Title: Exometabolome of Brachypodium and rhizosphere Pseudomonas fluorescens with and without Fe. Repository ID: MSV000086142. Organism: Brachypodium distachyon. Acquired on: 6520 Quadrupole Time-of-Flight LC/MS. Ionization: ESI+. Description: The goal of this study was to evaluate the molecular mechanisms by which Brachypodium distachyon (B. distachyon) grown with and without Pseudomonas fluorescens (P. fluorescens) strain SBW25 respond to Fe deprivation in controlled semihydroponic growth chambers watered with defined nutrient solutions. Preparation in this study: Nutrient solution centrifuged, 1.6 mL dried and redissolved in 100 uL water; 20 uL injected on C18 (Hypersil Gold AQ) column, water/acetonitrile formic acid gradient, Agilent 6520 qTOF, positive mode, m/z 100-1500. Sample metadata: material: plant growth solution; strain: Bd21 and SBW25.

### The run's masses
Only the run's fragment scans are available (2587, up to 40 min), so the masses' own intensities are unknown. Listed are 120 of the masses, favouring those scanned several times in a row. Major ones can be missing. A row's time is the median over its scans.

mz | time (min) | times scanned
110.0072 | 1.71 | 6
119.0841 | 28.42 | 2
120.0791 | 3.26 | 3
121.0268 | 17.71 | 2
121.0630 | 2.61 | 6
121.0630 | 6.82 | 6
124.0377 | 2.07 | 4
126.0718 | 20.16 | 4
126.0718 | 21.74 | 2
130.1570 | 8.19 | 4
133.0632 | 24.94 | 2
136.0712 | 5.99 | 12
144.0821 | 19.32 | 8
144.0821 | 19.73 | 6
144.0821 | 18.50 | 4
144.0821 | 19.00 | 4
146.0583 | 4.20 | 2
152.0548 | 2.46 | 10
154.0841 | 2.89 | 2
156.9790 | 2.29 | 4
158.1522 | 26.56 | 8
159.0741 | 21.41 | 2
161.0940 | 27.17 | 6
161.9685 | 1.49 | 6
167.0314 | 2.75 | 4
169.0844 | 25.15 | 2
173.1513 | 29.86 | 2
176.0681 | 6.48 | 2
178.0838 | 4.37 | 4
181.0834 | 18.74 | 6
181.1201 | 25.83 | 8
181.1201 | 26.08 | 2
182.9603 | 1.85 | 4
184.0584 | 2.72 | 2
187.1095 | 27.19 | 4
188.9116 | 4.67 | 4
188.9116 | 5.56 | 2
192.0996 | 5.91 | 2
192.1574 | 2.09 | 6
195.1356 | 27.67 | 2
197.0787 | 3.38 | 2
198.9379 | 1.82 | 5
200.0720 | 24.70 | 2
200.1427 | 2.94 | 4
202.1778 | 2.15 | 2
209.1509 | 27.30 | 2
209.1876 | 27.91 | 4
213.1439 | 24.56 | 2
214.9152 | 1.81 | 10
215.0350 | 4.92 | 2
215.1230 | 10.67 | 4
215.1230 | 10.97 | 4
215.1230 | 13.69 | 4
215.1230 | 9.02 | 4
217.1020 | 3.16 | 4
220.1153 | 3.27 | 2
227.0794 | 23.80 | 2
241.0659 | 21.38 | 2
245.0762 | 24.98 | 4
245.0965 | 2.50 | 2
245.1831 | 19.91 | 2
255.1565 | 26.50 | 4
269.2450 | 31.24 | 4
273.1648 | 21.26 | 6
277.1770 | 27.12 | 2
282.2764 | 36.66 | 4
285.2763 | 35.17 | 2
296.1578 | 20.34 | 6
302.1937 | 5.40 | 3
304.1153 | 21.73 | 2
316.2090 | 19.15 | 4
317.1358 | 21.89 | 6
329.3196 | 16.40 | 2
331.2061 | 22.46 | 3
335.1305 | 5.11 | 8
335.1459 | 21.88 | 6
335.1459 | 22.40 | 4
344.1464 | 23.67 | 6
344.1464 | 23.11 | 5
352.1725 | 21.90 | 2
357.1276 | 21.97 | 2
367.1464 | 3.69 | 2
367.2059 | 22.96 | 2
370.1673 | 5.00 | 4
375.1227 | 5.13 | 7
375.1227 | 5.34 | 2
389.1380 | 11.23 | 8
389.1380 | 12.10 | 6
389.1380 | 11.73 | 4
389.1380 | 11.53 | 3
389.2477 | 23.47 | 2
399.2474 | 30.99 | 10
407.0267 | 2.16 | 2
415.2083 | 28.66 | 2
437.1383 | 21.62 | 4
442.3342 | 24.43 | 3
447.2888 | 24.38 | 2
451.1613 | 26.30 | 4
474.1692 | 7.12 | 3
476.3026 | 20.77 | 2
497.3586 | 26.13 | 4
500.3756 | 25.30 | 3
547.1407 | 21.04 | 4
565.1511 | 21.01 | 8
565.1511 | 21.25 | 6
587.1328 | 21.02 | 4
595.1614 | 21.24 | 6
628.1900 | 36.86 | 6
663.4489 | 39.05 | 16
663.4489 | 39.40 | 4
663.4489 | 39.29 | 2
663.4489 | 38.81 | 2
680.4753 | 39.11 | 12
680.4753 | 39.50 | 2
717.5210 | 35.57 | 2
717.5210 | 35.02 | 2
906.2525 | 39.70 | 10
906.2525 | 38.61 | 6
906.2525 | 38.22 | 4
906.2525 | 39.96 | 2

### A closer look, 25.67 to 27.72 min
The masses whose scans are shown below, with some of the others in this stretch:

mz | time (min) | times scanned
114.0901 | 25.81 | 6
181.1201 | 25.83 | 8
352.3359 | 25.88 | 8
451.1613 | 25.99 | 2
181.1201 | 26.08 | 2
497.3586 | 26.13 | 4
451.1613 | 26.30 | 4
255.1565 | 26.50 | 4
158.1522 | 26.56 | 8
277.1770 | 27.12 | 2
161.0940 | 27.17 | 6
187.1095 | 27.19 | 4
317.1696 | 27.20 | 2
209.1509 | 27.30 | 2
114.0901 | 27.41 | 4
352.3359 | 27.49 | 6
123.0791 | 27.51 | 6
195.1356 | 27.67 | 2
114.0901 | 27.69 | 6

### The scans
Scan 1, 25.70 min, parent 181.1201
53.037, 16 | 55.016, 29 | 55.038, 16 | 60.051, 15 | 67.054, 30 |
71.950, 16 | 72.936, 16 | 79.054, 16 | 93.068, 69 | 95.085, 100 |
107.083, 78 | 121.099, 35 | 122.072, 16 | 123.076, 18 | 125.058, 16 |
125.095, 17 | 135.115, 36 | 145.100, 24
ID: Ion C11H17O2+, likely [M+H]+ of C11H16O2; structure open.
Annotated peaks: 53.037 C4H5+; 55.016 C3H3O+; 67.054 C5H7+; 79.054 C6H7+; 93.068 C7H9+ (C4H8O2 lost); 95.085 C7H11+ (C4H6O2 lost); 122.072 C8H10O+•; 125.058 C7H9O2+ (C4H8 lost); 125.095 C8H13O+ (C3H4O lost); 135.115 C10H15+ (CH2O2 lost); 145.100 C11H13+ (2 H2O lost)
Chance of each structure for C11H16O2 [M+H]+: Dihydroactinidiolide, CC1(C)CCCC2(C)OC(=O)C=C12 45%; none of these 55%

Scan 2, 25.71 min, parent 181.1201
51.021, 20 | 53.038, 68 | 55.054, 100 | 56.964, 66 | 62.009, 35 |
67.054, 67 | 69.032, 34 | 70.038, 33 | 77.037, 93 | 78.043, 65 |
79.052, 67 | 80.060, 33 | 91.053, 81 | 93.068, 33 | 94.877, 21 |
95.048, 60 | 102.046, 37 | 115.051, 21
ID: Ion C11H17O2+, likely [M+H]+ of C11H16O2; structure open. A better scan would help confirm this.
Annotated peaks: 53.038 C4H5+; 55.054 C4H7+; 67.054 C5H7+; 69.032 C4H5O+; 77.037 C6H5+; 91.053 C7H7+ (C4H10O2 lost); 95.048 C6H7O+ (C5H10O lost); 102.046 C8H6+•
Chance of each structure for C11H16O2 [M+H]+: Dihydroactinidiolide, CC1(C)CCCC2(C)OC(=O)C=C12 13%; 4-(4-methylpent-3-enyl)-2,3-dihydropyran-6-one, CC(C)=CCCC1=CC(=O)OCC1 5%; none of these 82%

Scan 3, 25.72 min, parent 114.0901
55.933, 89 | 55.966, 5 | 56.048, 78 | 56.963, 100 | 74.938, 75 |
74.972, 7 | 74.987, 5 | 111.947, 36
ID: Ion formula probably C6H12NO+. A better scan would help confirm this. Some main peaks are unassigned, so the spectrum may be mixed.

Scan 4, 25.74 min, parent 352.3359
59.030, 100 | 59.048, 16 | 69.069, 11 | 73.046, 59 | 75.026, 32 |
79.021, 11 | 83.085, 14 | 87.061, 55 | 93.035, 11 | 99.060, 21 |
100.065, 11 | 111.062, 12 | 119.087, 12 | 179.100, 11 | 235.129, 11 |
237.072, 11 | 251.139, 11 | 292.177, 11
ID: Small ions: 83.085 C6H11+, 69.069 C5H9+.

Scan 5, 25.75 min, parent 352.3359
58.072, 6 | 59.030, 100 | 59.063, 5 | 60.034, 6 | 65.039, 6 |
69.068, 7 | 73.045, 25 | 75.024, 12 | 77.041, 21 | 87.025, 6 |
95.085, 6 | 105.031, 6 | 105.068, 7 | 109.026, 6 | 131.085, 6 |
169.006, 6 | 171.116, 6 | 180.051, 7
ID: Small ions: 131.085 C10H11+, 95.085 C7H11+.

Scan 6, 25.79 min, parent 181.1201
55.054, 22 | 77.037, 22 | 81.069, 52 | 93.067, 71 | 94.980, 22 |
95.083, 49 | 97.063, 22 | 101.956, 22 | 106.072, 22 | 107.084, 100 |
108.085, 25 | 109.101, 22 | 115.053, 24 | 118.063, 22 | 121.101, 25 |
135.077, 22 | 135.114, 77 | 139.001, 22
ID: The ion is C11H17O2+. Some main peaks are unassigned, so the spectrum may be mixed.

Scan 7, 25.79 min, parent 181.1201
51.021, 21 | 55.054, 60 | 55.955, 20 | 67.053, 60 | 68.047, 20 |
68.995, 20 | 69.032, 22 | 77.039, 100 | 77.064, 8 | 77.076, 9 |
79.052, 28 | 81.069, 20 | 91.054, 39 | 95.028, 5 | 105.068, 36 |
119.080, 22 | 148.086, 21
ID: Ion C11H17O2+, likely [M+H]+ of C11H16O2; structure open.
Annotated peaks: 51.021 C4H3+; 55.054 C4H7+; 67.053 C5H7+; 77.039 C6H5+; 81.069 C6H9+; 91.054 C7H7+ (C4H10O2 lost); 105.068 C8H9+ (C3H8O2 lost)

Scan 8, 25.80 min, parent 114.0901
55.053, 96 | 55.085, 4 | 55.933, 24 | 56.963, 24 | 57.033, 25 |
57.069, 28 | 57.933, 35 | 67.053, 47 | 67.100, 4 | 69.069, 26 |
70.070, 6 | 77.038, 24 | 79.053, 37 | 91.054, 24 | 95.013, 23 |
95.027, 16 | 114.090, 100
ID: The ion is C6H12NO+.
Annotated peaks: 55.053 C4H7+ (C2H5NO lost); 57.033 C3H5O+ (C3H7N lost); 57.069 C4H9+ (C2H3NO lost); 67.053 C5H7+ (CH5NO lost); 69.069 C5H9+ (CH3NO lost); 79.053 C6H7+ (H2O + NH3 lost); 114.090 C6H12NO+ precursor

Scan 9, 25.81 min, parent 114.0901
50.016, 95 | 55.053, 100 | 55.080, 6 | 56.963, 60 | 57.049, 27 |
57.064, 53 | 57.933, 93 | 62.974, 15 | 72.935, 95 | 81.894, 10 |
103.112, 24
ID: Ion formula probably C6H12NO+. Some main peaks are unassigned, so the spectrum may be mixed.

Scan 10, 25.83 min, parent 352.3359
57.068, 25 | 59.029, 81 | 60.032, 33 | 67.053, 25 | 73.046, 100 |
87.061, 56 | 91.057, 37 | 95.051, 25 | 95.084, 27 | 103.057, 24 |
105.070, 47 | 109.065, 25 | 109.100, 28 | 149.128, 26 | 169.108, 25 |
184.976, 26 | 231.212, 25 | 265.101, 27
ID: Small ions: 109.100 C8H13+, 95.084 C7H11+.

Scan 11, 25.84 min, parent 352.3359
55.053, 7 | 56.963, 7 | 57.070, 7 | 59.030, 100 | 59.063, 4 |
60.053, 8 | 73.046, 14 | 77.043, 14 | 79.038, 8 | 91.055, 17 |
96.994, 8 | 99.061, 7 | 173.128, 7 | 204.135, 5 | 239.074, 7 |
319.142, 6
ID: Small ions: 79.038 C2H7O3+, 57.070 C4H9+.

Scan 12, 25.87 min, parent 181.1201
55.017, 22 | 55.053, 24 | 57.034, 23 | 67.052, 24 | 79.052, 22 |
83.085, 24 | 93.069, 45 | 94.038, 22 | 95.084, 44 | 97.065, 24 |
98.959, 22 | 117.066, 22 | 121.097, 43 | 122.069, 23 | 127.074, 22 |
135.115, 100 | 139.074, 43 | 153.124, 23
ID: The ion is C11H17O2+.

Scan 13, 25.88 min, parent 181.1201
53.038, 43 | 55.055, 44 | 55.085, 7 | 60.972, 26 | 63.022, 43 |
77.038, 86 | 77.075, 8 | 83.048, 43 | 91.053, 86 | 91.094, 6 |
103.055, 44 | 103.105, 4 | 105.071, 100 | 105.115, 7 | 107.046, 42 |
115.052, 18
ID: Ion formula probably C11H17O2+.
Annotated peaks: 53.038 C4H5+; 55.055 C4H7+; 63.022 C5H3+; 77.038 C6H5+; 83.048 C5H7O+ (C6H10O lost); 91.053 C7H7+ (C4H10O2 lost)

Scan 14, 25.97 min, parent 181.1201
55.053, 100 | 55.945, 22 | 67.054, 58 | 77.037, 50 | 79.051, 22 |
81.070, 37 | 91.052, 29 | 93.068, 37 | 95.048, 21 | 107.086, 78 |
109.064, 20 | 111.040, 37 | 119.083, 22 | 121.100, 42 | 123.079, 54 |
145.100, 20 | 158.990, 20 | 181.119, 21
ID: Ion C11H17O2+, likely [M+H]+ of C11H16O2; structure open.
Annotated peaks: 55.053 C4H7+; 67.054 C5H7+; 81.070 C6H9+; 95.048 C6H7O+ (C5H10O lost); 109.064 C7H9O+ (C4H8O lost); 121.100 C9H13+ (C2H4O2 lost); 123.079 C8H11O+ (C3H6O lost); 145.100 C11H13+ (2 H2O lost); 181.119 C11H17O2+ precursor
Chance of each structure for C11H16O2 [M+H]+: Dihydroactinidiolide, CC1(C)CCCC2(C)OC(=O)C=C12 45%; none of these 55%

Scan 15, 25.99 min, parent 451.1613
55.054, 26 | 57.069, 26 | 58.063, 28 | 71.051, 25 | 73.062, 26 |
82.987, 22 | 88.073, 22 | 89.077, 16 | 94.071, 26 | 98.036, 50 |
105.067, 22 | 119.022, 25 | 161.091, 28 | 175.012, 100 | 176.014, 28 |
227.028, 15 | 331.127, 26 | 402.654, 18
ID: Small ions: 57.069 C4H9+, 55.054 C4H7+.

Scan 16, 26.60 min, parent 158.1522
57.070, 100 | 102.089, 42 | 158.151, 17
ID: The ion is C9H20NO+.
Annotated peaks: 57.070 C4H9+

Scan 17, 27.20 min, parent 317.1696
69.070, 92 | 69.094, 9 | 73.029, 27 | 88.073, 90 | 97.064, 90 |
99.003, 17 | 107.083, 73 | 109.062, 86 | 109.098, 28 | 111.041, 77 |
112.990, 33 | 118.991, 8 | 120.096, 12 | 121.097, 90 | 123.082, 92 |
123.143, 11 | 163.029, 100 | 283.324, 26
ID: Ion formula probably C17H26NaO4+.
Annotated peaks: 69.070 C5H9+; 73.029 C3H5O2+; 97.064 C6H9O+; 109.062 C5H10NaO+; 111.041 C4H8NaO2+

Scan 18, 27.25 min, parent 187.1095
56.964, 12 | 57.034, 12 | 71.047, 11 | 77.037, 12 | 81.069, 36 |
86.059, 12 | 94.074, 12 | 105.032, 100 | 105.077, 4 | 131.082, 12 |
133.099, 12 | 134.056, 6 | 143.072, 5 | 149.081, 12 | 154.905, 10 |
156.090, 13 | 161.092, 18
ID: Ion formula probably C13H15O+.
Annotated peaks: 57.034 C3H5O+; 77.037 C6H5+; 81.069 C6H9+; 105.032 C7H5O+ (C6H10 lost); 133.099 C10H13+ (C3H2O lost)

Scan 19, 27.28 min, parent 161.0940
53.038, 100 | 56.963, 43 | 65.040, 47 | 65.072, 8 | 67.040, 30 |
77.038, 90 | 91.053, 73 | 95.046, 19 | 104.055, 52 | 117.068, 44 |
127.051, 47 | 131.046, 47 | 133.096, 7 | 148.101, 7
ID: Ion formula probably C11H13O+. A better scan would help confirm this.
Annotated peaks: 53.038 C4H5+; 77.038 C6H5+ (C5H8O lost); 91.053 C7H7+ (C4H6O lost); 117.068 C9H9+ (C2H4O lost)
Chance of each structure for C11H12O [M+H]+: 1-[(1E)-buta-1,3-dienyl]-4-methoxybenzene, C=CC=Cc1ccc(OC)cc1 9%; 3-methoxy-1,1a,6,6a-tetrahydrocyclopropa[a]indene, COc1ccc2c(c1)C1CC1C2 3%; none of these 88%

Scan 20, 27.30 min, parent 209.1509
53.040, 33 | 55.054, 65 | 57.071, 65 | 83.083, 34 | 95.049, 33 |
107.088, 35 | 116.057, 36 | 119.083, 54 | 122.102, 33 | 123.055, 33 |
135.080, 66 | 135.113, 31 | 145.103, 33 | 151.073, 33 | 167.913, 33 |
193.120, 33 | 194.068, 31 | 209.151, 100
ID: Ion formula probably C13H21O2+. A better scan would help confirm this. Some main peaks are unassigned, so the spectrum may be mixed.

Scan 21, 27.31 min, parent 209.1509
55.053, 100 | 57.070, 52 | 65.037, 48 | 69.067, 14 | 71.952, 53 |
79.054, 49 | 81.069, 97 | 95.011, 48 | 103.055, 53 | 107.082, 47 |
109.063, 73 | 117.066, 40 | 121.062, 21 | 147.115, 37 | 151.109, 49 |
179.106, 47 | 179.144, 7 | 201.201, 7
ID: Ion formula probably C13H21O2+. A better scan would help confirm this.
Annotated peaks: 55.053 C4H7+; 57.070 C4H9+; 65.037 C5H5+; 79.054 C6H7+; 81.069 C6H9+; 95.011 C5H3O2+; 109.063 C7H9O+; 147.115 C11H15+ (C2H6O2 lost); 151.109 C10H15O+ (C3H6O lost); 179.106 C11H15O2+ (C2H6 lost)

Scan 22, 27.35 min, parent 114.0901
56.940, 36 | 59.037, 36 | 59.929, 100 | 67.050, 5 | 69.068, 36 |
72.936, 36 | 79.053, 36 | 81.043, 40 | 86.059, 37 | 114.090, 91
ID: Ion C6H12NO+, likely [M+H]+ of C6H11NO; structure open. Some main peaks are unassigned, so the spectrum may be mixed.

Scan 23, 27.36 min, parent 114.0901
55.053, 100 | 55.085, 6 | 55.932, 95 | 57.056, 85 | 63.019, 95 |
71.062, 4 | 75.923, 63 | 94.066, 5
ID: Ion C6H12NO+, likely [M+H]+ of C6H11NO; structure open. Some main peaks are unassigned, so the spectrum may be mixed.

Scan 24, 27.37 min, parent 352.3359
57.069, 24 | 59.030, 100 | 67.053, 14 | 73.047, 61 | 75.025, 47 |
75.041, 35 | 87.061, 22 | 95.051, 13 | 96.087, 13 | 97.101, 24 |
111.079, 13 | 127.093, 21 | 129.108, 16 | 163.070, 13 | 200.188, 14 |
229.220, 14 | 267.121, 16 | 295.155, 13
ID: Small ions: 97.101 C7H13+, 57.069 C4H9+.

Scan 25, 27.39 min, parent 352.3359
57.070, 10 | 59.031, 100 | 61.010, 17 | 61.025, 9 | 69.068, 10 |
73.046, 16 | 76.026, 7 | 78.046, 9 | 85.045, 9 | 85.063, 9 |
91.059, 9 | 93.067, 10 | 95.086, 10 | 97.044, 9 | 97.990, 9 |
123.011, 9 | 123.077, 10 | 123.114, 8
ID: Small ions: 95.086 C7H11+, 57.070 C4H9+.

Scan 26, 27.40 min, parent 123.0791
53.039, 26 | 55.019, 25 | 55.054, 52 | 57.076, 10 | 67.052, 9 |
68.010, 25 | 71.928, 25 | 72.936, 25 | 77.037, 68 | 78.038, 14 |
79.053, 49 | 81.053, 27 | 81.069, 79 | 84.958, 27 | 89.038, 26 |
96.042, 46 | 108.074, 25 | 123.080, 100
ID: The ion is C8H11O+.
Annotated peaks: 53.039 C4H5+ (C4H6O lost); 55.054 C4H7+ (C4H4O lost); 77.037 C6H5+ (C2H6O lost); 79.053 C6H7+ (C2H4O lost); 81.069 C6H9+ (C2H2O lost); 89.038 C7H5+; 123.080 C8H11O+ precursor

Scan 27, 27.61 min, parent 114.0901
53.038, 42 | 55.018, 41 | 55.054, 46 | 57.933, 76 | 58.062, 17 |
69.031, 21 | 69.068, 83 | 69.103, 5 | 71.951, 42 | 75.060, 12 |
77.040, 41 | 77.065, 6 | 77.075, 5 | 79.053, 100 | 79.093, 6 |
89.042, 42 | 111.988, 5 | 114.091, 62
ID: The ion is C6H12NO+.
Annotated peaks: 53.038 C4H5+ (C2H7NO lost); 55.018 C3H3O+ (C3H9N lost); 55.054 C4H7+ (C2H5NO lost); 69.068 C5H9+ (CH3NO lost); 79.053 C6H7+ (H2O + NH3 lost); 114.091 C6H12NO+ precursor

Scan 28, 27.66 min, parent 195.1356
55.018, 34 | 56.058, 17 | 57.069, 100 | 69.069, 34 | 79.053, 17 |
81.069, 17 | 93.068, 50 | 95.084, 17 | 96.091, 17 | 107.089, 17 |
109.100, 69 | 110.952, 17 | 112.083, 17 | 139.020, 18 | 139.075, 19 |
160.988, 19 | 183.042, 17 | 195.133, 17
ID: The ion is C12H19O2+.
Annotated peaks: 57.069 C4H9+; 69.069 C5H9+; 79.053 C6H7+; 81.069 C6H9+; 93.068 C7H9+; 95.084 C7H11+; 109.100 C8H13+ (C4H6O2 lost); 139.075 C8H11O2+ (C4H8 lost)
Chance of each structure for C12H18O2 [M+H]+: C=C(C)C1CC=C(C)C(OC(C)=O)C1 23%; 5,9-dimethyldeca-2,4,8-trienoic acid, CC(C)=CCCC(C)=CC=CC(=O)O 4%; C=C1C(OC(C)=O)CC2(C(C)C)CC12 3%; none of these 70%

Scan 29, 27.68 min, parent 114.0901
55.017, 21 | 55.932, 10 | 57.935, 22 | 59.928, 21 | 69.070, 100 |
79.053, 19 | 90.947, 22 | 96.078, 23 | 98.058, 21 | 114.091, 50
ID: The ion is C6H12NO+.
Annotated peaks: 55.017 C3H3O+ (C3H9N lost); 69.070 C5H9+ (CH3NO lost); 79.053 C6H7+ (H2O + NH3 lost); 114.091 C6H12NO+ precursor

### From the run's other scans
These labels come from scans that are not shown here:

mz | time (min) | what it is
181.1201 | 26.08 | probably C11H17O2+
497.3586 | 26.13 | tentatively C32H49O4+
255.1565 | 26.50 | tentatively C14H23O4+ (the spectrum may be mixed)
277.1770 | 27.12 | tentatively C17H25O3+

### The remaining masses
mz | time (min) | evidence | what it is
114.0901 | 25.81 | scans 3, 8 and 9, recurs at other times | tentatively C6H12NO+ (the spectrum may be mixed) (perhaps background, or a peak's tail)
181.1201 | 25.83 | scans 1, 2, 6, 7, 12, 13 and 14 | probably C11H16O2 [M+H]+
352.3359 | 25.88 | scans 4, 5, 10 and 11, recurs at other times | unknown (perhaps background, or a peak's tail)
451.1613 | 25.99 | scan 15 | unknown
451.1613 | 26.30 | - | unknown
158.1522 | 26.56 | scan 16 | C9H20NO+
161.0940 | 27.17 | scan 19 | tentatively C11H13O+
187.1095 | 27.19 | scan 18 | tentatively C13H15O+
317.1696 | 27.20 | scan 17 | tentatively C17H26NaO4+
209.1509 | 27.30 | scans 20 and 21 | tentatively C13H21O2+ (the spectrum may be mixed)
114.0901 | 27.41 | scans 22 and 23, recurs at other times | probably C6H11NO [M+H]+ (the spectrum may be mixed) (perhaps background, or a peak's tail)
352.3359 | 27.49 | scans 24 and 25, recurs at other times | unknown (perhaps background, or a peak's tail)
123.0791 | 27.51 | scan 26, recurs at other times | C8H11O+ (perhaps background, or a peak's tail)
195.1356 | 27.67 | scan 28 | C12H19O2+
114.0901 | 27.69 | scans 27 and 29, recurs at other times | C6H12NO+ (perhaps background, or a peak's tail)